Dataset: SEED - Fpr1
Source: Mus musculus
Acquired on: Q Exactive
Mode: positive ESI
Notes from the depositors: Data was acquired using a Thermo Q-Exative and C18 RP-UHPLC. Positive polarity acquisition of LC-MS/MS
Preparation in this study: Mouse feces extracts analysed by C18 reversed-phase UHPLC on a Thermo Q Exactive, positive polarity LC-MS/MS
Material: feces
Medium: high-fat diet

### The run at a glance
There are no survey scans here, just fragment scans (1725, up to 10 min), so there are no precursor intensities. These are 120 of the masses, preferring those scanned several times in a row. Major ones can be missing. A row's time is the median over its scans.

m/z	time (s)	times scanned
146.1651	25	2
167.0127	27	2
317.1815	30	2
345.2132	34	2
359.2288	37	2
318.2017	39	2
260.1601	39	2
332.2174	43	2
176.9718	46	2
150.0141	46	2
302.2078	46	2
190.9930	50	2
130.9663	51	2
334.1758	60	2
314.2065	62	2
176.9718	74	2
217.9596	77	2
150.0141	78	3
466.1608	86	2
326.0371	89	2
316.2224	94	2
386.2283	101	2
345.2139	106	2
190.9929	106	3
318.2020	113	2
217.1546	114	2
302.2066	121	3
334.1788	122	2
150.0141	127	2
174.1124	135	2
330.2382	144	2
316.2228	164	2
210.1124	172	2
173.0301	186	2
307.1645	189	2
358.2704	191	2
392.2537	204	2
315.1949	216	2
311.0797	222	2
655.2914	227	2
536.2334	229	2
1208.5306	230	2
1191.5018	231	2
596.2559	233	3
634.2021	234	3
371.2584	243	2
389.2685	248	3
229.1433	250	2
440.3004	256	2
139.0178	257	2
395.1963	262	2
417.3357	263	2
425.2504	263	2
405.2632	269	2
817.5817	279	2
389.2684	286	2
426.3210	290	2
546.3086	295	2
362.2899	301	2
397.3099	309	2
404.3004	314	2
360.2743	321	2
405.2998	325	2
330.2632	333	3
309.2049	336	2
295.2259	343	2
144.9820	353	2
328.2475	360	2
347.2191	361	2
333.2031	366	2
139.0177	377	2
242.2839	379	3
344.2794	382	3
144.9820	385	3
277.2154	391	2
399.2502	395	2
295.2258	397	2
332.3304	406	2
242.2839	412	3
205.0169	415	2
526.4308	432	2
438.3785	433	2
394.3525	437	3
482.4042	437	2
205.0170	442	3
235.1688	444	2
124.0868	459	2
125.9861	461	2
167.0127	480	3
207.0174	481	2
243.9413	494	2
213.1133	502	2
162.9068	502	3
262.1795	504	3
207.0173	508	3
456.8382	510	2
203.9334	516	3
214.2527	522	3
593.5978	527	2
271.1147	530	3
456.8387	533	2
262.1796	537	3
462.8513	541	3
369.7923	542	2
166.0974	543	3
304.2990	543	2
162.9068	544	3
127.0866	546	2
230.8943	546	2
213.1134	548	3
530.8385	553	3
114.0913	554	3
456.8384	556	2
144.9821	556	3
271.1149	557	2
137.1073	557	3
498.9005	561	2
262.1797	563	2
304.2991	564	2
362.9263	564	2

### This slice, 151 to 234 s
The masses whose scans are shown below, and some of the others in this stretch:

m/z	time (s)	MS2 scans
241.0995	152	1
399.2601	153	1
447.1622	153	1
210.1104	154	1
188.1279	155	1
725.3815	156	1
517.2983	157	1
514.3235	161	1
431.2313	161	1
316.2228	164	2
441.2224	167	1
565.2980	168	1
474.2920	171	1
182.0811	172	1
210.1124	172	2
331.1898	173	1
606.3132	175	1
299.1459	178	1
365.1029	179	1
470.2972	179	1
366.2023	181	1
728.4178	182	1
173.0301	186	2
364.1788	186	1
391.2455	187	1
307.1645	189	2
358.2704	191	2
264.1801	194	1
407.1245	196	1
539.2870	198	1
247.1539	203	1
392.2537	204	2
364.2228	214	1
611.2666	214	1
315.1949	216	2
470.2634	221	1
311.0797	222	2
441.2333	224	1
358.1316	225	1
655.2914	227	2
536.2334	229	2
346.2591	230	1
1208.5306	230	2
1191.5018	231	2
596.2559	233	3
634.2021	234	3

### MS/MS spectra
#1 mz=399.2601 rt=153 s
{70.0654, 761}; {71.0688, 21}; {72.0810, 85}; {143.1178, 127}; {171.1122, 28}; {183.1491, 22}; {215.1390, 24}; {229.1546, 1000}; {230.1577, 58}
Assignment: [M+H]+ of C19H34N4O5; a weak lead is CCC(C)C(NC(=O)C1CCCN1C(=O)C(NC(=O)C(C)N)C(C)C)C(=O)O or something close to it. Estimated probability 0.52.
Chance of each structure for C19H34N4O5 [M+H]+: 0.36 CCC(C)C(NC(=O)C1CCCN1C(=O)C(NC(=O)C(C)N)C(C)C)C(=O)O | 0.03 CC(C)CC(NC(=O)C1CCCN1C(=O)C(NC(=O)C(C)N)C(C)C)C(=O)O (in silico) | 0.61 not listed
Fragment ions: 229.1546: C11H21N2O3+ | 143.1178: C7H15N2O+ | 72.0810: C4H10N+ | 70.0654: C4H8N+

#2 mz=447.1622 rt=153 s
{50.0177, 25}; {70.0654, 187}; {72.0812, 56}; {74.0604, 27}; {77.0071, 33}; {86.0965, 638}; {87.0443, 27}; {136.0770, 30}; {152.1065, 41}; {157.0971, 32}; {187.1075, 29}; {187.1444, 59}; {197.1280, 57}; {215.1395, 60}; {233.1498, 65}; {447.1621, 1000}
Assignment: Tentative formulas, best first: C19H23N6O7+, score 0.15; C18H27N2O11+, score 0.10. Low-mass fragments fit 157.0971 C7H13N2O2+, 86.0965 C5H12N+, 72.0812 C4H10N+, 70.0654 C4H8N+.

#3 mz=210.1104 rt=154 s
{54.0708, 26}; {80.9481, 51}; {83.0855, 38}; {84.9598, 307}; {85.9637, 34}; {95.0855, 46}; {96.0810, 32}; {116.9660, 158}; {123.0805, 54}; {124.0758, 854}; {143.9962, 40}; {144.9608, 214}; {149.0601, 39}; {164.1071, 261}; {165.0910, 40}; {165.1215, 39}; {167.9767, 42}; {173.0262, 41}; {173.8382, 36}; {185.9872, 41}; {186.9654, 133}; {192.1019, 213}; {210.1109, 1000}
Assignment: Low-mass fragments fit 95.0855 C7H11+.

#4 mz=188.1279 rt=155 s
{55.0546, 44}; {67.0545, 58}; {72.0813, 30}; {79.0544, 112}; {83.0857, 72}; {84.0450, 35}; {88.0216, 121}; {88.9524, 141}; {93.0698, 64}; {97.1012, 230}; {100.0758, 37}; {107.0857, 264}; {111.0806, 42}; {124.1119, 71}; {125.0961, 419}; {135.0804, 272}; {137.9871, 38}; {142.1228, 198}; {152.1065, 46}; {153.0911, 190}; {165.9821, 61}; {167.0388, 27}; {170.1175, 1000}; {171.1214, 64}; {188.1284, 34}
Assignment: Tentatively 9-amino-9-oxononanoic acid, NC(=O)CCCCCCCC(=O)O (C9H17NO3, [M+H]+). Estimated probability 0.51. Class: Fatty Acyls.
Chance of each structure for C9H17NO3 [M+H]+: 0.51 9-amino-9-oxononanoic acid, NC(=O)CCCCCCCC(=O)O | 0.07 8-amino-7-oxononanoic acid, CC(N)C(=O)CCCCCC(=O)O | 0.05 8-amino-2-methyl-8-oxooctanoic acid, CC(CCCCCC(N)=O)C(=O)O | 0.37 not listed
Fragment ions: 188.1284: C9H18NO3+ precursor | 170.1175: C9H16NO2+ (loss of H2O) | 153.0911: C9H13O2+ (loss of H2O + NH3) | 152.1065: C9H14NO+ (loss of 2 H2O) | 142.1228: C8H16NO+ (loss of CH2O2) | 135.0804: C9H11O+ (loss of 2 H2O + NH3) | 125.0961: C8H13O+ (loss of CH5NO2) | 124.1119: C8H14N+ (loss of CH2O2 + H2O) | 111.0806: C7H11O+ (loss of C2H7NO2) | 107.0857: C8H11+ | 97.1012: C7H13+ (loss of C2H5NO3) | 93.0698: C7H9+ | 83.0857: C6H11+ | 79.0544: C6H7+ | 67.0545: C5H7+ | 55.0546: C4H7+

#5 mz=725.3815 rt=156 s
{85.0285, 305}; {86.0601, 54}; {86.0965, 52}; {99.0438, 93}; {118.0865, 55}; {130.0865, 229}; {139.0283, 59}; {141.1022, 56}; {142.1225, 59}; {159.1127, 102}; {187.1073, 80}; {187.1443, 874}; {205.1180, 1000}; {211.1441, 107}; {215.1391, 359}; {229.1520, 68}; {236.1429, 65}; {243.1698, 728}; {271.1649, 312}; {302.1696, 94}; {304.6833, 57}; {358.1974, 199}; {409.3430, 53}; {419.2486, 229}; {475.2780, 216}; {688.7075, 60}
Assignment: Low-mass fragments fit 159.1127 C7H15N2O2+, 142.1225 C8H16NO+, 141.1022 C7H13N2O+, 130.0865 C6H12NO2+, 118.0865 C5H12NO2+, 99.0438 C5H7O2+, 86.0965 C5H12N+, 86.0601 C4H8NO+, 85.0285 C4H5O2+.

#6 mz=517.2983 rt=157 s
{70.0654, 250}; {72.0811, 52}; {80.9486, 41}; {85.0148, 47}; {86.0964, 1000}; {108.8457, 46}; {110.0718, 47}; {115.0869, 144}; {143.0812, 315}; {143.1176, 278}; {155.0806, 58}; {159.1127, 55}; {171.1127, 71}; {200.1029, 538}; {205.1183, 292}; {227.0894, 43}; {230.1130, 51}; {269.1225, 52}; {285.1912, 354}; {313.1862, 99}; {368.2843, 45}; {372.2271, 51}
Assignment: Ion formula probably C22H41N6O8+. This ion alone may not settle the call. Estimated probability 0.50.
Fragment ions: 372.2271: C21H30N3O3+ | 285.1912: C13H25N4O3+ | 269.1225: C10H21O8+ | 230.1130: C9H16N3O4+ | 227.0894: C7H11N6O3+ | 205.1183: C8H17N2O4+ | 200.1029: C8H14N3O3+ | 171.1127: C8H15N2O2+ | 159.1127: C7H15N2O2+ | 155.0806: C7H11N2O2+ | 143.1176: C7H15N2O+ | 143.0812: C6H11N2O2+ | 115.0869: C5H11N2O+ | 110.0718: C5H8N3+ | 86.0964: C5H12N+ | 72.0811: C4H10N+ | 70.0654: C4H8N+

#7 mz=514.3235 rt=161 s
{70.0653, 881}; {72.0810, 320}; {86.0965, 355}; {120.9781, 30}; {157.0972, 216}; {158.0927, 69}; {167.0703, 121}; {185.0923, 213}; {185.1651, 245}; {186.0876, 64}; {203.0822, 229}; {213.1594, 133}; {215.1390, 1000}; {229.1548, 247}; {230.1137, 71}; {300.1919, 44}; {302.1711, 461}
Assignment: Likely formula C24H43N5O7 ([M+H]+, ion C24H44N5O7+). Estimated probability 0.92. Class: Polypeptides. A better scan would help confirm this.
Fragment ions: 302.1711: C13H24N3O5+ | 300.1919: C14H26N3O4+ | 230.1137: C9H16N3O4+ | 229.1548: C11H21N2O3+ | 215.1390: C10H19N2O3+ | 213.1594: C11H21N2O2+ | 203.0822: C11H11N2O2+ | 186.0876: C7H12N3O3+ | 185.1651: C10H21N2O+ | 185.0923: C8H13N2O3+ | 167.0703: C9H11O3+ | 158.0927: C6H12N3O2+ | 157.0972: C7H13N2O2+ | 86.0965: C5H12N+ | 72.0810: C4H10N+ | 70.0653: C4H8N+

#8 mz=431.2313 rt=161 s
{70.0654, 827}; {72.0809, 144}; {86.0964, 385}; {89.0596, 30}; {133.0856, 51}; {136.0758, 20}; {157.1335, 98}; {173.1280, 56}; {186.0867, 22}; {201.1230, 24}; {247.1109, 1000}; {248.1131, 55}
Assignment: Likely formula C19H34N4O5S ([M+H]+, ion C19H35N4O5S+). Estimated probability 0.98. Class: Polypeptides.
Chance of each structure for C19H34N4O5S [M+H]+: 0.26 CCC(C)C(NC(=O)C(C)N)C(=O)N1CCCC1C(=O)NC(CCSC)C(=O)O | 0.16 CSCCC(NC(=O)C1CCCN1C(=O)C(CC(C)C)NC(=O)C(C)N)C(=O)O | 0.58 not listed
Fragment ions: 247.1109: C10H19N2O3S+ | 173.1280: C8H17N2O2+ | 157.1335: C8H17N2O+ | 86.0964: C5H12N+ | 72.0809: C4H10N+ | 70.0654: C4H8N+

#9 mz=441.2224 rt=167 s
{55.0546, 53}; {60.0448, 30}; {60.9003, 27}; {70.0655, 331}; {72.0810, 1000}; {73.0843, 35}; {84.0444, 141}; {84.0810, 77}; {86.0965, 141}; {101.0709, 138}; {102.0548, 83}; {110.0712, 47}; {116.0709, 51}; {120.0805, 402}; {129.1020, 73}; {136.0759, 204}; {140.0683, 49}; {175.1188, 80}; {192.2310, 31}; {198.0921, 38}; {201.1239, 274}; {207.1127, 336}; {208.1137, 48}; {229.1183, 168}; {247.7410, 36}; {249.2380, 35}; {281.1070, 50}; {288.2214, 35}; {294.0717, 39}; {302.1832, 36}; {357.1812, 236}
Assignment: Tentative formulas, best first: C21H33N2O8+, score 0.46. Low-mass fragments fit 136.0759 C8H10NO+, 129.1020 C6H13N2O+, 120.0805 C8H10N+, 116.0709 C5H10NO2+, 102.0548 C4H8NO2+, 101.0709 C4H9N2O+, 86.0965 C5H12N+, 84.0810 C5H10N+, 84.0444 C4H6NO+, 72.0810 C4H10N+, 70.0655 C4H8N+, 55.0546 C4H7+.

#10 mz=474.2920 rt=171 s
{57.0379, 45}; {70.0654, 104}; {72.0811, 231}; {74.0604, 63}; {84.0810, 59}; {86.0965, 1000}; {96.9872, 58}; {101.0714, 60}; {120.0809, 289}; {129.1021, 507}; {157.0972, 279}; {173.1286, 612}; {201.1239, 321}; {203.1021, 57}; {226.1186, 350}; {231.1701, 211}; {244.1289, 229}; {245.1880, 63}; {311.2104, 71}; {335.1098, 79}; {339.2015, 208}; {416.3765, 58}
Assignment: Ion formula probably C21H40N5O7+. Estimated probability 0.76.
Chance of each structure for C21H39N5O7 [M+H]+: 0.10 CC(C)CC(NC(=O)C(NC(=O)C(N)CCCCN)C(C)C)C(=O)NC(CC(=O)O)C(=O)O | 0.90 not listed
Fragment ions: 339.2015: C16H27N4O4+ | 244.1289: C10H18N3O4+ | 231.1701: C11H23N2O3+ | 226.1186: C10H16N3O3+ | 203.1021: C8H15N2O4+ | 201.1239: C9H17N2O3+ | 173.1286: C8H17N2O2+ | 157.0972: C7H13N2O2+ | 129.1021: C6H13N2O+ | 120.0809: C8H10N+ | 101.0714: C4H9N2O+ | 86.0965: C5H12N+ | 84.0810: C5H10N+ | 74.0604: C3H8NO+ | 72.0811: C4H10N+ | 70.0654: C4H8N+

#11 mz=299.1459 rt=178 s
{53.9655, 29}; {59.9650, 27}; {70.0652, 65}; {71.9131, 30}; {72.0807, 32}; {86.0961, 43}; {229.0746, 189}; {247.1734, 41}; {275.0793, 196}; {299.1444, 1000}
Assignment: Low-mass fragments fit 86.0961 C5H12N+, 72.0807 C4H10N+, 70.0652 C4H8N+.

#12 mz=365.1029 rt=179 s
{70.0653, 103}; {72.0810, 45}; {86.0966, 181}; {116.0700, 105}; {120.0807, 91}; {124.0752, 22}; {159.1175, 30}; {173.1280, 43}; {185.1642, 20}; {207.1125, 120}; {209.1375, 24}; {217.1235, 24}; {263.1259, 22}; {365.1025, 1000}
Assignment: Low-mass fragments fit 120.0807 C8H10N+, 116.0700 C5H10NO2+, 86.0966 C5H12N+, 72.0810 C4H10N+, 70.0653 C4H8N+.

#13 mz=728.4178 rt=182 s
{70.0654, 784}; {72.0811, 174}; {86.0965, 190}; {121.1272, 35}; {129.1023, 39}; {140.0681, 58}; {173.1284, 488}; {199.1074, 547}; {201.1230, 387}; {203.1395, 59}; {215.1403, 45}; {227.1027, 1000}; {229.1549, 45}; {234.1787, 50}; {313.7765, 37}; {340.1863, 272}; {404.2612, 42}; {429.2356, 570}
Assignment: [M+H]+ of C33H57N7O11; a weak lead is CC(C)CC(NC(=O)C(C)NC(=O)C(N)CO)C(=O)NC(CCC(=O)O)C(=O)N1CCCC1C(=O)NC(CC(C)C)C(=O)NC(C(=O)O)C(C)C or something close to it. Estimated probability 0.52. Class: Carboxylic acids and derivatives.
Fragment ions: 404.2612: C16H34N7O5+ | 340.1863: C16H26N3O5+ | 229.1549: C11H21N2O3+ | 227.1027: C10H15N2O4+ | 203.1395: C9H19N2O3+ | 201.1230: C9H17N2O3+ | 199.1074: C9H15N2O3+ | 173.1284: C8H17N2O2+ | 86.0965: C5H12N+ | 72.0811: C4H10N+ | 70.0654: C4H8N+

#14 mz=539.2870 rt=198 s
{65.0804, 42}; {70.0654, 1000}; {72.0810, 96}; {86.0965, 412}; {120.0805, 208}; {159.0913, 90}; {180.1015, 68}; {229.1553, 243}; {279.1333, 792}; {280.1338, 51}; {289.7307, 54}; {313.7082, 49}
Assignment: Ion formula probably C29H39N4O6+. Estimated probability 0.56.
Fragment ions: 279.1333: C14H19N2O4+ | 229.1553: C11H21N2O3+ | 180.1015: C10H14NO2+ | 159.0913: C10H11N2+ | 120.0805: C8H10N+ | 86.0965: C5H12N+ | 72.0810: C4H10N+ | 70.0654: C4H8N+

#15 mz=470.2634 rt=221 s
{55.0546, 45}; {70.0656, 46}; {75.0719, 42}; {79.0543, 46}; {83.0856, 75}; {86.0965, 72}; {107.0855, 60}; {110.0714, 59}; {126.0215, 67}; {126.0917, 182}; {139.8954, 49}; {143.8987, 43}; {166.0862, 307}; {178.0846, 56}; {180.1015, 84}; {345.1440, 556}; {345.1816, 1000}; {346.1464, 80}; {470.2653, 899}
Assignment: Ion formula probably C26H36N3O5+. Possibly formed in the source. Estimated probability 0.78.
Fragment ions: 470.2653: C26H36N3O5+ precursor | 345.1816: C19H25N2O4+ | 345.1440: C18H21N2O5+ | 180.1015: C10H14NO2+ | 166.0862: C9H12NO2+ | 126.0917: C7H12NO+ | 110.0714: C5H8N3+ | 107.0855: C8H11+ | 86.0965: C5H12N+ | 83.0856: C6H11+ | 79.0543: C6H7+ | 70.0656: C4H8N+ | 55.0546: C4H7+

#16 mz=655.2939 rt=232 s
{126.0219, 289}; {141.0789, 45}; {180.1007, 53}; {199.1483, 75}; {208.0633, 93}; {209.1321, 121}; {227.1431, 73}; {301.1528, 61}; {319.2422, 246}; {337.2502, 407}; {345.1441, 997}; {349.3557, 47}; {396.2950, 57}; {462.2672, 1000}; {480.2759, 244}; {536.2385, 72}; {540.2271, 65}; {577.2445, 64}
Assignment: Likely formula C28H47NO11S2 ([M+NH4]+, ion C28H51N2O11S2+). Estimated probability 0.76. Class: Steroids and steroid derivatives.
Chance of each structure for C28H47NO11S2 [M+NH4]+: 0.14 CC(=O)OC1CC2CC(OS(=O)(=O)O)CCC2(C)C2CC(O)C3(C)C(C(C)CCC(=O)NCCS(=O)(=O)O)CCC3C12 (in silico) | 0.03 CC(=O)OC1CC2C(C(O)CC3CC(OS(=O)(=O)O)CCC32C)C2CCC(C(C)CCC(=O)NCCS(=O)(=O)O)C12C (in silico) | 0.83 not listed
Fragment ions: 577.2445: C22H45N2O11S2+ (loss of C6H6) | 540.2271: C26H38NO9S+ | 480.2759: C26H42NO5S+ | 462.2672: C26H40NO4S+ | 396.2950: C19H42NO7+ | 227.1431: C16H19O+ | 208.0633: C7H14NO4S+ | 199.1483: C15H19+ | 126.0219: C2H8NO3S+

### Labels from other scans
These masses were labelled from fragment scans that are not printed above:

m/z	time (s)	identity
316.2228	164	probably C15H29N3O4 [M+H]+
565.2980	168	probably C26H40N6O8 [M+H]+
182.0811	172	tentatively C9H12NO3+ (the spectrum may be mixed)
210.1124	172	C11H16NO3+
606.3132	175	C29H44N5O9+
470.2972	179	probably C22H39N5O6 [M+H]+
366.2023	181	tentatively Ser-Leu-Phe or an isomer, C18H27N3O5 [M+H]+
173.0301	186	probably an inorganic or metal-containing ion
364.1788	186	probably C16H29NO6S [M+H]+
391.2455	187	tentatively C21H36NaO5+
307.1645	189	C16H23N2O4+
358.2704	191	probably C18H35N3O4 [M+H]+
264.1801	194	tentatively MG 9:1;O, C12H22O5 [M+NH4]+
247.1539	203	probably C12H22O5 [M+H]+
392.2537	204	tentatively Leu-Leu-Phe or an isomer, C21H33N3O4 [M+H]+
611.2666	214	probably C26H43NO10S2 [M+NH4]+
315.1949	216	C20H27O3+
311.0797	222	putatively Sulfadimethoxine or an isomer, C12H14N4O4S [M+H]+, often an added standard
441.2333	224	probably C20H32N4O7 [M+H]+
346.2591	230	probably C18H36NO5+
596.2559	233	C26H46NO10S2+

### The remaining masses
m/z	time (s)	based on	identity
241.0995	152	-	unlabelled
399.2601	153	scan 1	tentatively CCC(C)C(NC(=O)C1CCCN1C(=O)C(NC(=O)C(C)N)C(C)C)C(=O)O or an isomer, C19H34N4O5 [M+H]+
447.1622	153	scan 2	unlabelled
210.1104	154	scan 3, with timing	probably [M+Na]+ of the molecule that gives 188.1279 (tentatively 9-amino-9-oxononanoic acid)
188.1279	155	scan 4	tentatively 9-amino-9-oxononanoic acid, C9H17NO3 [M+H]+
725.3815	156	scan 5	unlabelled
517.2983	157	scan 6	tentatively C22H41N6O8+
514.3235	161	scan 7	probably C24H43N5O7 [M+H]+
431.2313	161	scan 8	probably C19H34N4O5S [M+H]+
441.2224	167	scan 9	unlabelled
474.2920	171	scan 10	tentatively C21H40N5O7+
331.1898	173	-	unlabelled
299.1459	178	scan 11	unlabelled
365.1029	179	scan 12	unlabelled
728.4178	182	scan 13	tentatively CC(C)CC(NC(=O)C(C)NC(=O)C(N)CO)C(=O)NC(CCC(=O)O)C(=O)N1CCCC1C(=O)NC(CC(C)C)C(=O)NC(C(=O)O)C(C)C or an isomer, C33H57N7O11 [M+H]+
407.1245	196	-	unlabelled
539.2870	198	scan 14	tentatively C29H39N4O6+
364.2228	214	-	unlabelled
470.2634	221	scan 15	tentatively C26H36N3O5+
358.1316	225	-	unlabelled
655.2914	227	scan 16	probably C28H47NO11S2 [M+NH4]+
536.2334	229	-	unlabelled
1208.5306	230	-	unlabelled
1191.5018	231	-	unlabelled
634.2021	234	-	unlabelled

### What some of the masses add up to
- At 155 s, 2 masses probably come from one molecule, tentatively 9-amino-9-oxononanoic acid (C9H17NO3): 188.1279 [M+H]+ and 210.1104 [M+Na]+.